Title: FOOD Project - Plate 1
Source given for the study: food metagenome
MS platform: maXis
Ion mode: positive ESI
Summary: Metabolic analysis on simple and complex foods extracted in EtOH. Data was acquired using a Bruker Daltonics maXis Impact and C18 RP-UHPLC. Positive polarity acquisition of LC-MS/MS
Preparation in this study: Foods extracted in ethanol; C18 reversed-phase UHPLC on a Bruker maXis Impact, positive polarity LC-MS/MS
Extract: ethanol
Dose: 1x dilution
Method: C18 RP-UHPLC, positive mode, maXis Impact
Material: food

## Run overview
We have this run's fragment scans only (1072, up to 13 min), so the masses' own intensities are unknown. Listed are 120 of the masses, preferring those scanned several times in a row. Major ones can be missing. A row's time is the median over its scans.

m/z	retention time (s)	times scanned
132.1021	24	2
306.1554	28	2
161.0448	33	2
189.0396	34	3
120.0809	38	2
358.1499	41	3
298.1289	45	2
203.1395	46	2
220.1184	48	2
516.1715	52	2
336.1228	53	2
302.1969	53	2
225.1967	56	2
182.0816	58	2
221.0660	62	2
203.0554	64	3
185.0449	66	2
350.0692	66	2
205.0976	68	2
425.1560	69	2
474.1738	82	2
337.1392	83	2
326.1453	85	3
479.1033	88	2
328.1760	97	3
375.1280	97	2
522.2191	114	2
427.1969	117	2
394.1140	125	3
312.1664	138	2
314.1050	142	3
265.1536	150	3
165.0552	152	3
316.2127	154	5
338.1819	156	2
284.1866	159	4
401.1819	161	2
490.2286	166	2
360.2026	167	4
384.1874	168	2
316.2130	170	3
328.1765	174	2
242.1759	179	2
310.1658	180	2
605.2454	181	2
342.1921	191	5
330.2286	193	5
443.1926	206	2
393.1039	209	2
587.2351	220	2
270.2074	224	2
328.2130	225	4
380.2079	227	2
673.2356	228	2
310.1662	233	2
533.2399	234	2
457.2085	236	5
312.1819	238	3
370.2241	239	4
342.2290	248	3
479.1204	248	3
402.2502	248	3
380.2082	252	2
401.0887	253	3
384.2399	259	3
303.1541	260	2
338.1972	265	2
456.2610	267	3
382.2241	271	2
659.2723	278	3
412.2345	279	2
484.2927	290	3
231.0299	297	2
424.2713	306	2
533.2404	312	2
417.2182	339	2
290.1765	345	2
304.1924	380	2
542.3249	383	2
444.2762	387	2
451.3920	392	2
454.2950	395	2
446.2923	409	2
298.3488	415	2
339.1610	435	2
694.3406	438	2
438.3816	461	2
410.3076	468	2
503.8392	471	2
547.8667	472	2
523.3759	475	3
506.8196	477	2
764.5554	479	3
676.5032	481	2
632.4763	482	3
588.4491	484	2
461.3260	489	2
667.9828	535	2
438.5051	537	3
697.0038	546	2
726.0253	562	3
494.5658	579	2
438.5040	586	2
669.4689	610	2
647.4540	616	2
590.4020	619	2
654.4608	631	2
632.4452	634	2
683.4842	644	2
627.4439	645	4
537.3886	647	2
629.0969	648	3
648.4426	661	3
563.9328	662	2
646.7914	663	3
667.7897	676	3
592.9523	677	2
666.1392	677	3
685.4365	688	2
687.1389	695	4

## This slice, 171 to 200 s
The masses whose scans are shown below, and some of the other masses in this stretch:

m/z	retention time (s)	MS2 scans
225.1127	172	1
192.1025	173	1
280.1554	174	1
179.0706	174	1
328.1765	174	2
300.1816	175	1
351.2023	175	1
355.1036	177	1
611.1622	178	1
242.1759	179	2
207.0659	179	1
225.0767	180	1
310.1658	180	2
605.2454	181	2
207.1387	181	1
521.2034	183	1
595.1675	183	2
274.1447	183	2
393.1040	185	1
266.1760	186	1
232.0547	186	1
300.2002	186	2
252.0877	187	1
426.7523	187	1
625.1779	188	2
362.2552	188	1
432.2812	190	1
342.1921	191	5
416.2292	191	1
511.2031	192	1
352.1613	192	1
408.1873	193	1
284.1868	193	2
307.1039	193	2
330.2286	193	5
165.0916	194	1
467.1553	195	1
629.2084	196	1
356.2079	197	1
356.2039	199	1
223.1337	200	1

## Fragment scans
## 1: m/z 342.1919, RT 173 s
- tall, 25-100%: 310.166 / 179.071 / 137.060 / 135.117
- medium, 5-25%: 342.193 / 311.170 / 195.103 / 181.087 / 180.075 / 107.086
Tentative composition C17H28NO6+. Estimated probability 0.55.
Peak assignments: 342.193 C17H28NO6+ precursor; 310.166 C16H24NO5+ (loss of CH4O); 195.103 C11H15O3+; 181.087 C10H13O3+; 179.071 C10H11O3+; 137.060 C8H9O2+; 135.117 C10H15+; 107.086 C8H11+

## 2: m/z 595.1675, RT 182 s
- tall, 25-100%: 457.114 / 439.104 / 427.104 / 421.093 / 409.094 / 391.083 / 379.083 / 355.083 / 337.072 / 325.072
Level 2: Vicenin 2 | C27H30O15 | [M+H]+ | O=c1cc(-c2ccc(O)cc2)oc2c(C3OC(CO)C(O)C(O)C3O)c(O)c(C3OC(CO)C(O)C(O)C3O)c(O)c12 Alternative with the same formula: 5,7-dihydroxy-3-(4-hydroxyphenyl)-6,8-bis[3,4,5-trihydroxy-6-(hydroxymethyl)oxan-2-yl]chromen-4-one (O=c1c(-c2ccc(O)cc2)coc2c(C3OC(CO)C(O)C(O)C3O)c(O)c(C3OC(CO)C(O)C(O)C3O)c(O)c12).
Peak assignments: 457.114 C23H21O10+; 427.104 C22H19O9+; 355.083 C19H15O7+; 337.072 C19H13O6+; 325.072 C18H13O6+

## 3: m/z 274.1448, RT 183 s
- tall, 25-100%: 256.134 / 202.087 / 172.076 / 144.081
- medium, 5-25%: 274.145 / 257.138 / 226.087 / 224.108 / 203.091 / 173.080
Ion C16H20NO3+, likely [M+H]+ of C16H19NO3; structure open. Estimated probability 0.93.
Peak assignments: 274.145 C16H20NO3+ precursor; 256.134 C16H18NO2+ (loss of H2O); 226.087 C14H12NO2+; 224.108 C15H14NO+; 202.087 C12H12NO2+ (loss of C4H8O); 172.076 C11H10NO+; 144.081 C10H10N+
Ranked candidates: 0.14 COc1c(CC2OC2(C)C)c(=O)n(C)c2ccccc12 as [M+H]+; 0.11 Edulinine, COc1c(CC(O)C(C)(C)O)c(=O)n(C)c2ccccc12 as [M+H-H2O]+; 0.11 Orijanone, COc1c(CC(=O)C(C)C)c(=O)n(C)c2ccccc12 as [M+H]+; 0.06 COc1c2c(nc3c(C)cccc13)OC(C(C)(C)O)C2 as [M+H]+ (in silico); 0.58 none of these

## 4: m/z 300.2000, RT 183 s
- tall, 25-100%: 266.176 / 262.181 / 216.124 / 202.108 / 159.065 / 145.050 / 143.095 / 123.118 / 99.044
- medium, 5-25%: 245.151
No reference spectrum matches. No formula scored well. Fragments with one fitting formula: 123.118 C9H15+.

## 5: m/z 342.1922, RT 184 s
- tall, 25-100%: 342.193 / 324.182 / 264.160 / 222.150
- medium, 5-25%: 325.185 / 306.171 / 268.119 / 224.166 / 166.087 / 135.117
Ion formula C17H28NO6+; adduct and structure open. Estimated probability 0.99.
Peak assignments: 342.193 C17H28NO6+ precursor; 324.182 C17H26NO5+ (loss of H2O); 306.171 C17H24NO4+ (loss of 2 H2O); 268.119 C13H18NO5+ (loss of C4H10O); 264.160 C15H22NO3+ (loss of C2H6O3); 224.166 C13H22NO2+; 222.150 C13H20NO2+; 166.087 C9H12NO2+; 135.117 C10H15+

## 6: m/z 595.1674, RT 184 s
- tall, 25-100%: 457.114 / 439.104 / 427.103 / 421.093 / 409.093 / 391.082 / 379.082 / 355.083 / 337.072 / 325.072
Neutral formula C27H30O15 ([M+H]+); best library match Vicenin 2, SMILES O=c1cc(-c2ccc(O)cc2)oc2c(C3OC(CO)C(O)C(O)C3O)c(O)c(C3OC(CO)C(O)C(O)C3O)c(O)c12. The spectrum does not separate it from 5,7-dihydroxy-3-(4-hydroxyphenyl)-6,8-bis[3,4,5-trihydroxy-6-(hydroxymethyl)oxan-2-yl]chromen-4-one (O=c1c(-c2ccc(O)cc2)coc2c(C3OC(CO)C(O)C(O)C3O)c(O)c(C3OC(CO)C(O)C(O)C3O)c(O)c12).
Peak assignments: 457.114 C23H21O10+; 427.103 C22H19O9+; 355.083 C19H15O7+; 337.072 C19H13O6+; 325.072 C18H13O6+

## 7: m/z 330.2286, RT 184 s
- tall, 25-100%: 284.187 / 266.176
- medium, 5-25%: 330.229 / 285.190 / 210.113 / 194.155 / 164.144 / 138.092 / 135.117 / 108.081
Tentative composition C17H32NO5+. Estimated probability 0.54.
Peak assignments: 330.229 C17H32NO5+ precursor; 284.187 C15H26NO4+ (loss of C2H6O); 266.176 C15H24NO3+; 194.155 C12H20NO+; 164.144 C11H18N+; 138.092 C8H12NO+; 135.117 C10H15+; 108.081 C7H10N+

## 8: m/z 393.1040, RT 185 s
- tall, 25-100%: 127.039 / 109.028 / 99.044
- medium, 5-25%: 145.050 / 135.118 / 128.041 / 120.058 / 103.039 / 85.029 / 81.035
Ion formula C15H21O12+; adduct and structure open. Estimated probability 0.98.
Peak assignments: 145.050 C6H9O4+; 135.118 C10H15+; 127.039 C6H7O3+; 120.058 C8H8O+•; 109.028 C6H5O2+; 103.039 C4H7O3+; 99.044 C5H7O2+; 85.029 C4H5O2+; 81.035 C5H5O+

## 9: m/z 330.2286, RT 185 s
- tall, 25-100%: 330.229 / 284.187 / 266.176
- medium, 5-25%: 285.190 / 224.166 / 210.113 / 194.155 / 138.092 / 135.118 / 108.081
Tentative composition C17H32NO5+. Estimated probability 0.54.
Peak assignments: 330.229 C17H32NO5+ precursor; 284.187 C15H26NO4+ (loss of C2H6O); 266.176 C15H24NO3+; 224.166 C13H22NO2+; 194.155 C12H20NO+; 138.092 C8H12NO+; 135.118 C10H15+; 108.081 C7H10N+

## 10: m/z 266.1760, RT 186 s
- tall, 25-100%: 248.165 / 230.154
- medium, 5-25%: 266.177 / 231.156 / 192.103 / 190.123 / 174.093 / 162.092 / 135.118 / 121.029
Ion formula C15H24NO3+; adduct and structure open. Estimated probability 0.99.
Peak assignments: 266.177 C15H24NO3+ precursor; 248.165 C15H22NO2+ (loss of H2O); 230.154 C15H20NO+ (loss of 2 H2O); 192.103 C11H14NO2+ (loss of C4H10O); 190.123 C12H16NO+ (loss of C3H8O2); 162.092 C10H12NO+; 135.118 C10H15+; 121.029 C7H5O2+

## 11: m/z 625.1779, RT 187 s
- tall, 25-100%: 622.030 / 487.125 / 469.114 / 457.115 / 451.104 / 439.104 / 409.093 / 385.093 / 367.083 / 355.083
Ion formula C28H33O16+; adduct and structure open.

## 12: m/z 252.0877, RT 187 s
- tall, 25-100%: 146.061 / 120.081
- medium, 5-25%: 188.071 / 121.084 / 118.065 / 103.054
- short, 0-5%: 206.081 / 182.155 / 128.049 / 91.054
[M+H]+ of C12H13NO5; best candidate, uncertain: n-carboxyacetyl-d-phenylalanine, O=C(O)CC(=O)NC(Cc1ccccc1)C(=O)O. Estimated probability 0.52.
Peak assignments: 206.081 C11H12NO3+ (loss of CH2O2); 188.071 C11H10NO2+ (loss of CH2O2 + H2O); 146.061 C9H8NO+; 128.049 C9H6N+; 120.081 C8H10N+; 118.065 C8H8N+; 103.054 C8H7+
Ranked candidates for C12H13NO5 [M+H]+: 0.52 n-carboxyacetyl-d-phenylalanine, O=C(O)CC(=O)NC(Cc1ccccc1)C(=O)O; 0.48 none of these

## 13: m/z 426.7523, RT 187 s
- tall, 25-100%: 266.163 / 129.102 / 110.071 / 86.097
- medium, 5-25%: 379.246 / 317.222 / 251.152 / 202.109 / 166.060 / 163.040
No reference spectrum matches. No formula scored well. Fragments with one fitting formula: 86.097 C5H12N+.

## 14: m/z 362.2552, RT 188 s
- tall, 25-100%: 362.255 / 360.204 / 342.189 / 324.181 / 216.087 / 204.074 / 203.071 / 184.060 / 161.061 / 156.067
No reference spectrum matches. No formula scored well. Fragments with one fitting formula: 156.067 C7H10NO3+.

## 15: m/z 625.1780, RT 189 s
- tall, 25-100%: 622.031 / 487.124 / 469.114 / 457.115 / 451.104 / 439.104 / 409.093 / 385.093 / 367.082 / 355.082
Ion formula C28H33O16+; adduct and structure open. Estimated probability 1.00.
Peak assignments: 487.124 C24H23O11+; 457.115 C23H21O10+; 385.093 C20H17O8+; 367.082 C20H15O7+; 355.082 C19H15O7+

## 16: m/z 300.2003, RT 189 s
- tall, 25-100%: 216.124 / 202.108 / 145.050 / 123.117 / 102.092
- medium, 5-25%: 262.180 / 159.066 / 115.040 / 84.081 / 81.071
Probably not a sample metabolite as such: magnesium adduct ion, MgC12H31NO4Na+. Estimated probability 0.56.

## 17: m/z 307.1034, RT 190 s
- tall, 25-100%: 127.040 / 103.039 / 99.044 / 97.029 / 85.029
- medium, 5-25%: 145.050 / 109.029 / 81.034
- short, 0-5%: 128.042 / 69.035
Ion formula C12H19O9+; adduct and structure open. Estimated probability 1.00.
Peak assignments: 145.050 C6H9O4+; 127.040 C6H7O3+; 109.029 C6H5O2+; 103.039 C4H7O3+; 99.044 C5H7O2+; 97.029 C5H5O2+; 85.029 C4H5O2+; 81.034 C5H5O+; 69.035 C4H5O+

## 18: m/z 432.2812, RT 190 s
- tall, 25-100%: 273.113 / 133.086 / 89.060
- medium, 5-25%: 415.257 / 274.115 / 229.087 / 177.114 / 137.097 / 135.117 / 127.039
Tentative composition C18H42NO10+. Estimated probability 0.53.
Peak assignments: 415.257 C18H39O10+ (loss of NH3); 177.114 C8H17O4+; 137.097 C9H13O+; 135.117 C10H15+; 133.086 C6H13O3+; 127.039 C6H7O3+; 89.060 C4H9O2+

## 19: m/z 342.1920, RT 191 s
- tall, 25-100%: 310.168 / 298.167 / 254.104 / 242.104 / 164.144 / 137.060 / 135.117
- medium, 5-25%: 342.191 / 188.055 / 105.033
Tentative composition C17H28NO6+. A better scan would help confirm this. Estimated probability 0.76.
Peak assignments: 342.191 C17H28NO6+ precursor; 310.168 C16H24NO5+ (loss of CH4O); 298.167 C15H24NO5+ (loss of C2H4O); 254.104 C12H16NO5+ (loss of C5H12O); 242.104 C11H16NO5+; 188.055 C7H10NO5+; 164.144 C11H18N+; 137.060 C8H9O2+; 135.117 C10H15+; 105.033 C7H5O+

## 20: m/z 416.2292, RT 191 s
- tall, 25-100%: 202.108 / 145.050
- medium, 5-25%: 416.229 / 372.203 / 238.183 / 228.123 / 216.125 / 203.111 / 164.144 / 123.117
Ion C20H34NO8+, likely [M+H]+ of C20H33NO8; structure open. Estimated probability 0.90.
Peak assignments: 416.229 C20H34NO8+ precursor; 372.203 C18H30NO7+ (loss of C2H4O); 228.123 C11H18NO4+; 216.125 C10H18NO4+; 202.108 C9H16NO4+; 164.144 C11H18N+; 145.050 C6H9O4+; 123.117 C9H15+
Ranked candidates for C20H33NO8 [M+H]+: 0.21 COC(=O)CCC(=O)OC1CC(C)(C)N(CCOC(=O)CCC(=O)O)C(C)(C)C1 (in silico); 0.79 none of these

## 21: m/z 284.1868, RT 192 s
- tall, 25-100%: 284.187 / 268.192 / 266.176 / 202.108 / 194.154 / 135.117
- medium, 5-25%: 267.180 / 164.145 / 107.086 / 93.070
Ion formula C15H26NO4+; adduct and structure open. Estimated probability 0.97.
Peak assignments: 284.187 C15H26NO4+ precursor; 266.176 C15H24NO3+ (loss of H2O); 202.108 C9H16NO4+ (loss of C6H10); 194.154 C12H20NO+ (loss of C3H6O3); 164.145 C11H18N+; 135.117 C10H15+; 107.086 C8H11+; 93.070 C7H9+

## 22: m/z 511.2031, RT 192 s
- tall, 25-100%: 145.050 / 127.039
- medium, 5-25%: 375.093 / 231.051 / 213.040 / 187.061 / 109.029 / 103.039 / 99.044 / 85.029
Ion C21H35O14+, likely [M+H]+ of C21H34O14; structure open. Estimated probability 0.97.
Peak assignments: 231.051 C9H11O7+; 213.040 C9H9O6+; 187.061 C8H11O5+; 145.050 C6H9O4+; 127.039 C6H7O3+; 109.029 C6H5O2+; 103.039 C4H7O3+; 99.044 C5H7O2+; 85.029 C4H5O2+

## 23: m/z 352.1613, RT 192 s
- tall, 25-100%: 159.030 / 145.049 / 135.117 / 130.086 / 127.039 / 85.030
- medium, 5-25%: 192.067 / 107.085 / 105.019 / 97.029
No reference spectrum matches. No formula scored well. Fragments with one fitting formula: 135.117 C10H15+, 105.019 C3H5O4+, 85.030 C4H5O2+.

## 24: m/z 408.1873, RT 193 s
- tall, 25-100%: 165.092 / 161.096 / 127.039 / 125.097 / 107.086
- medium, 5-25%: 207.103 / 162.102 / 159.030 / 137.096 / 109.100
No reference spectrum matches. No formula scored well. Fragments with one fitting formula: 107.086 C8H11+.

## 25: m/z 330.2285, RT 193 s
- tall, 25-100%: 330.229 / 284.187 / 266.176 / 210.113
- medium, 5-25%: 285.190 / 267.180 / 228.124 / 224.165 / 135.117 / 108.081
Tentative composition C17H32NO5+. Estimated probability 0.54.
Peak assignments: 330.229 C17H32NO5+ precursor; 284.187 C15H26NO4+ (loss of C2H6O); 266.176 C15H24NO3+; 228.124 C11H18NO4+; 224.165 C13H22NO2+; 135.117 C10H15+; 108.081 C7H10N+

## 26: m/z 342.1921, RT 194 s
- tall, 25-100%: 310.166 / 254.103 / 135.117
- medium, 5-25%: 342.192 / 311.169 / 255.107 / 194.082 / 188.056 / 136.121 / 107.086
Tentative composition C17H28NO6+. Estimated probability 0.78.
Peak assignments: 342.192 C17H28NO6+ precursor; 310.166 C16H24NO5+ (loss of CH4O); 254.103 C12H16NO5+ (loss of C5H12O); 194.082 C10H12NO3+; 188.056 C7H10NO5+; 135.117 C10H15+; 107.086 C8H11+

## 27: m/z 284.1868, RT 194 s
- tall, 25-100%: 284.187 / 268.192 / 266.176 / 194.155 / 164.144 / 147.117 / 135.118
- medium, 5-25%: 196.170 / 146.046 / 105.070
Ion formula C15H26NO4+; adduct and structure open. Estimated probability 0.97.
Peak assignments: 284.187 C15H26NO4+ precursor; 266.176 C15H24NO3+ (loss of H2O); 196.170 C12H22NO+ (loss of C3H4O3); 194.155 C12H20NO+ (loss of C3H6O3); 164.144 C11H18N+; 147.117 C11H15+; 146.046 C5H8NO4+; 135.118 C10H15+; 105.070 C8H9+

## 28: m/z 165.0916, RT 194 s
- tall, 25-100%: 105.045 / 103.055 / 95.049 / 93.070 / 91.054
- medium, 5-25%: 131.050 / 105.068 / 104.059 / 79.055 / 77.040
Ion formula C10H13O2+; adduct and structure open. Estimated probability 1.00.
Peak assignments: 131.050 C9H7O+; 103.055 C8H7+ (loss of C2H6O2); 95.049 C6H7O+ (loss of C4H6O); 93.070 C7H9+ (loss of C3H4O2); 91.054 C7H7+ (loss of C3H6O2); 79.055 C6H7+ (loss of C4H6O2); 77.040 C6H5+ (loss of C4H8O2)

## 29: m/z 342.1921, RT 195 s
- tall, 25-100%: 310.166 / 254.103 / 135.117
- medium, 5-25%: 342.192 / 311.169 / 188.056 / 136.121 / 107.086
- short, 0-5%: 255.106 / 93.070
Tentative composition C17H28NO6+. Estimated probability 0.78.
Peak assignments: 342.192 C17H28NO6+ precursor; 310.166 C16H24NO5+ (loss of CH4O); 254.103 C12H16NO5+ (loss of C5H12O); 188.056 C7H10NO5+; 135.117 C10H15+; 107.086 C8H11+; 93.070 C7H9+

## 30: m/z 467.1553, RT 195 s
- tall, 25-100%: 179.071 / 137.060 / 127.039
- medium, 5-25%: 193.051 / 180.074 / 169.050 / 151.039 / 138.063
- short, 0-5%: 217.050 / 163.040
Ion formula C22H27O11+; adduct and structure open. Estimated probability 0.98.
Peak assignments: 217.050 C12H9O4+; 193.051 C10H9O4+; 179.071 C10H11O3+; 169.050 C8H9O4+; 151.039 C8H7O3+; 137.060 C8H9O2+; 127.039 C6H7O3+

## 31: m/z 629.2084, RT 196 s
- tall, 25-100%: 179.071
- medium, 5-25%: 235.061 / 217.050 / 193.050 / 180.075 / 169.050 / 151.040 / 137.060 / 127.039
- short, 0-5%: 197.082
Ion formula C28H37O16+; adduct and structure open. Estimated probability 0.97.
Peak assignments: 235.061 C12H11O5+; 217.050 C12H9O4+; 197.082 C10H13O4+; 193.050 C10H9O4+; 179.071 C10H11O3+; 169.050 C8H9O4+; 151.040 C8H7O3+; 137.060 C8H9O2+; 127.039 C6H7O3+

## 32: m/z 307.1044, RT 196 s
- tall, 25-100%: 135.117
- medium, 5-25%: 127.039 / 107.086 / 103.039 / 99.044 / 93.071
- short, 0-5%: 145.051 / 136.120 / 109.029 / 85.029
Tentative composition C12H19O9+. Estimated probability 0.67.
Peak assignments: 127.039 C6H7O3+; 107.086 C8H11+; 103.039 C4H7O3+; 99.044 C5H7O2+; 93.071 C7H9+; 85.029 C4H5O2+

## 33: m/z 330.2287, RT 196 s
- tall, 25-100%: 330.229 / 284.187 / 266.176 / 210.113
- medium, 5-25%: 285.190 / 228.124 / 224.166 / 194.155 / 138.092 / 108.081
Tentative composition C17H32NO5+. Estimated probability 0.54.
Peak assignments: 330.229 C17H32NO5+ precursor; 284.187 C15H26NO4+ (loss of C2H6O); 266.176 C15H24NO3+; 228.124 C11H18NO4+; 224.166 C13H22NO2+; 194.155 C12H20NO+; 138.092 C8H12NO+; 108.081 C7H10N+

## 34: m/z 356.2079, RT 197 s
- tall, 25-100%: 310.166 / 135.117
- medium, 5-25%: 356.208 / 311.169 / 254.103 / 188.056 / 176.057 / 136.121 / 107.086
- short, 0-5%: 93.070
Tentative composition C18H30NO6+. Estimated probability 0.53.
Peak assignments: 356.208 C18H30NO6+ precursor; 310.166 C16H24NO5+ (loss of C2H6O); 254.103 C12H16NO5+; 188.056 C7H10NO5+; 176.057 C6H10NO5+; 135.117 C10H15+; 107.086 C8H11+; 93.070 C7H9+

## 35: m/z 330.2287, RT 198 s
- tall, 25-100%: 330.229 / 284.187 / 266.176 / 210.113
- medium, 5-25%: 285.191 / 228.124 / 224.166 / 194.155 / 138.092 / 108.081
Tentative composition C17H32NO5+. Estimated probability 0.54.
Peak assignments: 330.229 C17H32NO5+ precursor; 284.187 C15H26NO4+ (loss of C2H6O); 266.176 C15H24NO3+; 228.124 C11H18NO4+; 224.166 C13H22NO2+; 194.155 C12H20NO+; 138.092 C8H12NO+; 108.081 C7H10N+

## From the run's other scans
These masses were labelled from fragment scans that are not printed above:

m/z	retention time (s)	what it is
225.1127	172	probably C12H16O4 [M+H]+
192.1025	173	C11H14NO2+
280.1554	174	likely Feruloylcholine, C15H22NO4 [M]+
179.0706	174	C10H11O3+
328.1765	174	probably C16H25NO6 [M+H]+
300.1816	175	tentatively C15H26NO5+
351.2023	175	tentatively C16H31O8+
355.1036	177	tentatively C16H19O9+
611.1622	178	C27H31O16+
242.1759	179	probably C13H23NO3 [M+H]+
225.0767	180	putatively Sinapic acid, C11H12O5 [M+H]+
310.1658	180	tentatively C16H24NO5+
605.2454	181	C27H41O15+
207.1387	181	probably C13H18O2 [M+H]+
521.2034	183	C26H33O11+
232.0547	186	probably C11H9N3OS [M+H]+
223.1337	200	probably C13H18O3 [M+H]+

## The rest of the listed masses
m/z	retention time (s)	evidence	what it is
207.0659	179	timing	probably [M+H-H2O]+ of the molecule that gives 225.0767 (putatively Sinapic acid)
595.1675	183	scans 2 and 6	putatively Vicenin 2 or an isomer, C27H30O15 [M+H]+
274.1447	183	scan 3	probably C16H19NO3 [M+H]+
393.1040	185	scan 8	C15H21O12+
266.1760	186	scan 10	C15H24NO3+
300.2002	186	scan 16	probably a magnesium adduct ion
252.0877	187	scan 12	tentatively n-carboxyacetyl-d-phenylalanine, C12H13NO5 [M+H]+
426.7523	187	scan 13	unknown
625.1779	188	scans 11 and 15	probably C28H33O16+
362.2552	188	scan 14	unknown
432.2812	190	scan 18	tentatively C18H42NO10+
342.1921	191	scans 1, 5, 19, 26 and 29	tentatively C17H28NO6+
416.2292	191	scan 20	probably C20H33NO8 [M+H]+
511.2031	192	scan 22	probably C21H34O14 [M+H]+
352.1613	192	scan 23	unknown
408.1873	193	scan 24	unknown
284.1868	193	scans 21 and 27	C15H26NO4+
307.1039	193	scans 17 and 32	C12H19O9+
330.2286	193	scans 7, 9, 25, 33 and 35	tentatively C17H32NO5+
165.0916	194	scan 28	C10H13O2+
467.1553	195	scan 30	C22H27O11+
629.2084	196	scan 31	C28H37O16+
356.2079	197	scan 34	tentatively C18H30NO6+
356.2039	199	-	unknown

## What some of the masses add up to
- At 180 s, 2 masses probably come from one molecule, putatively Sinapic acid (C11H12O5): 225.0767 [M+H]+ and 207.0659 [M+H-H2O]+.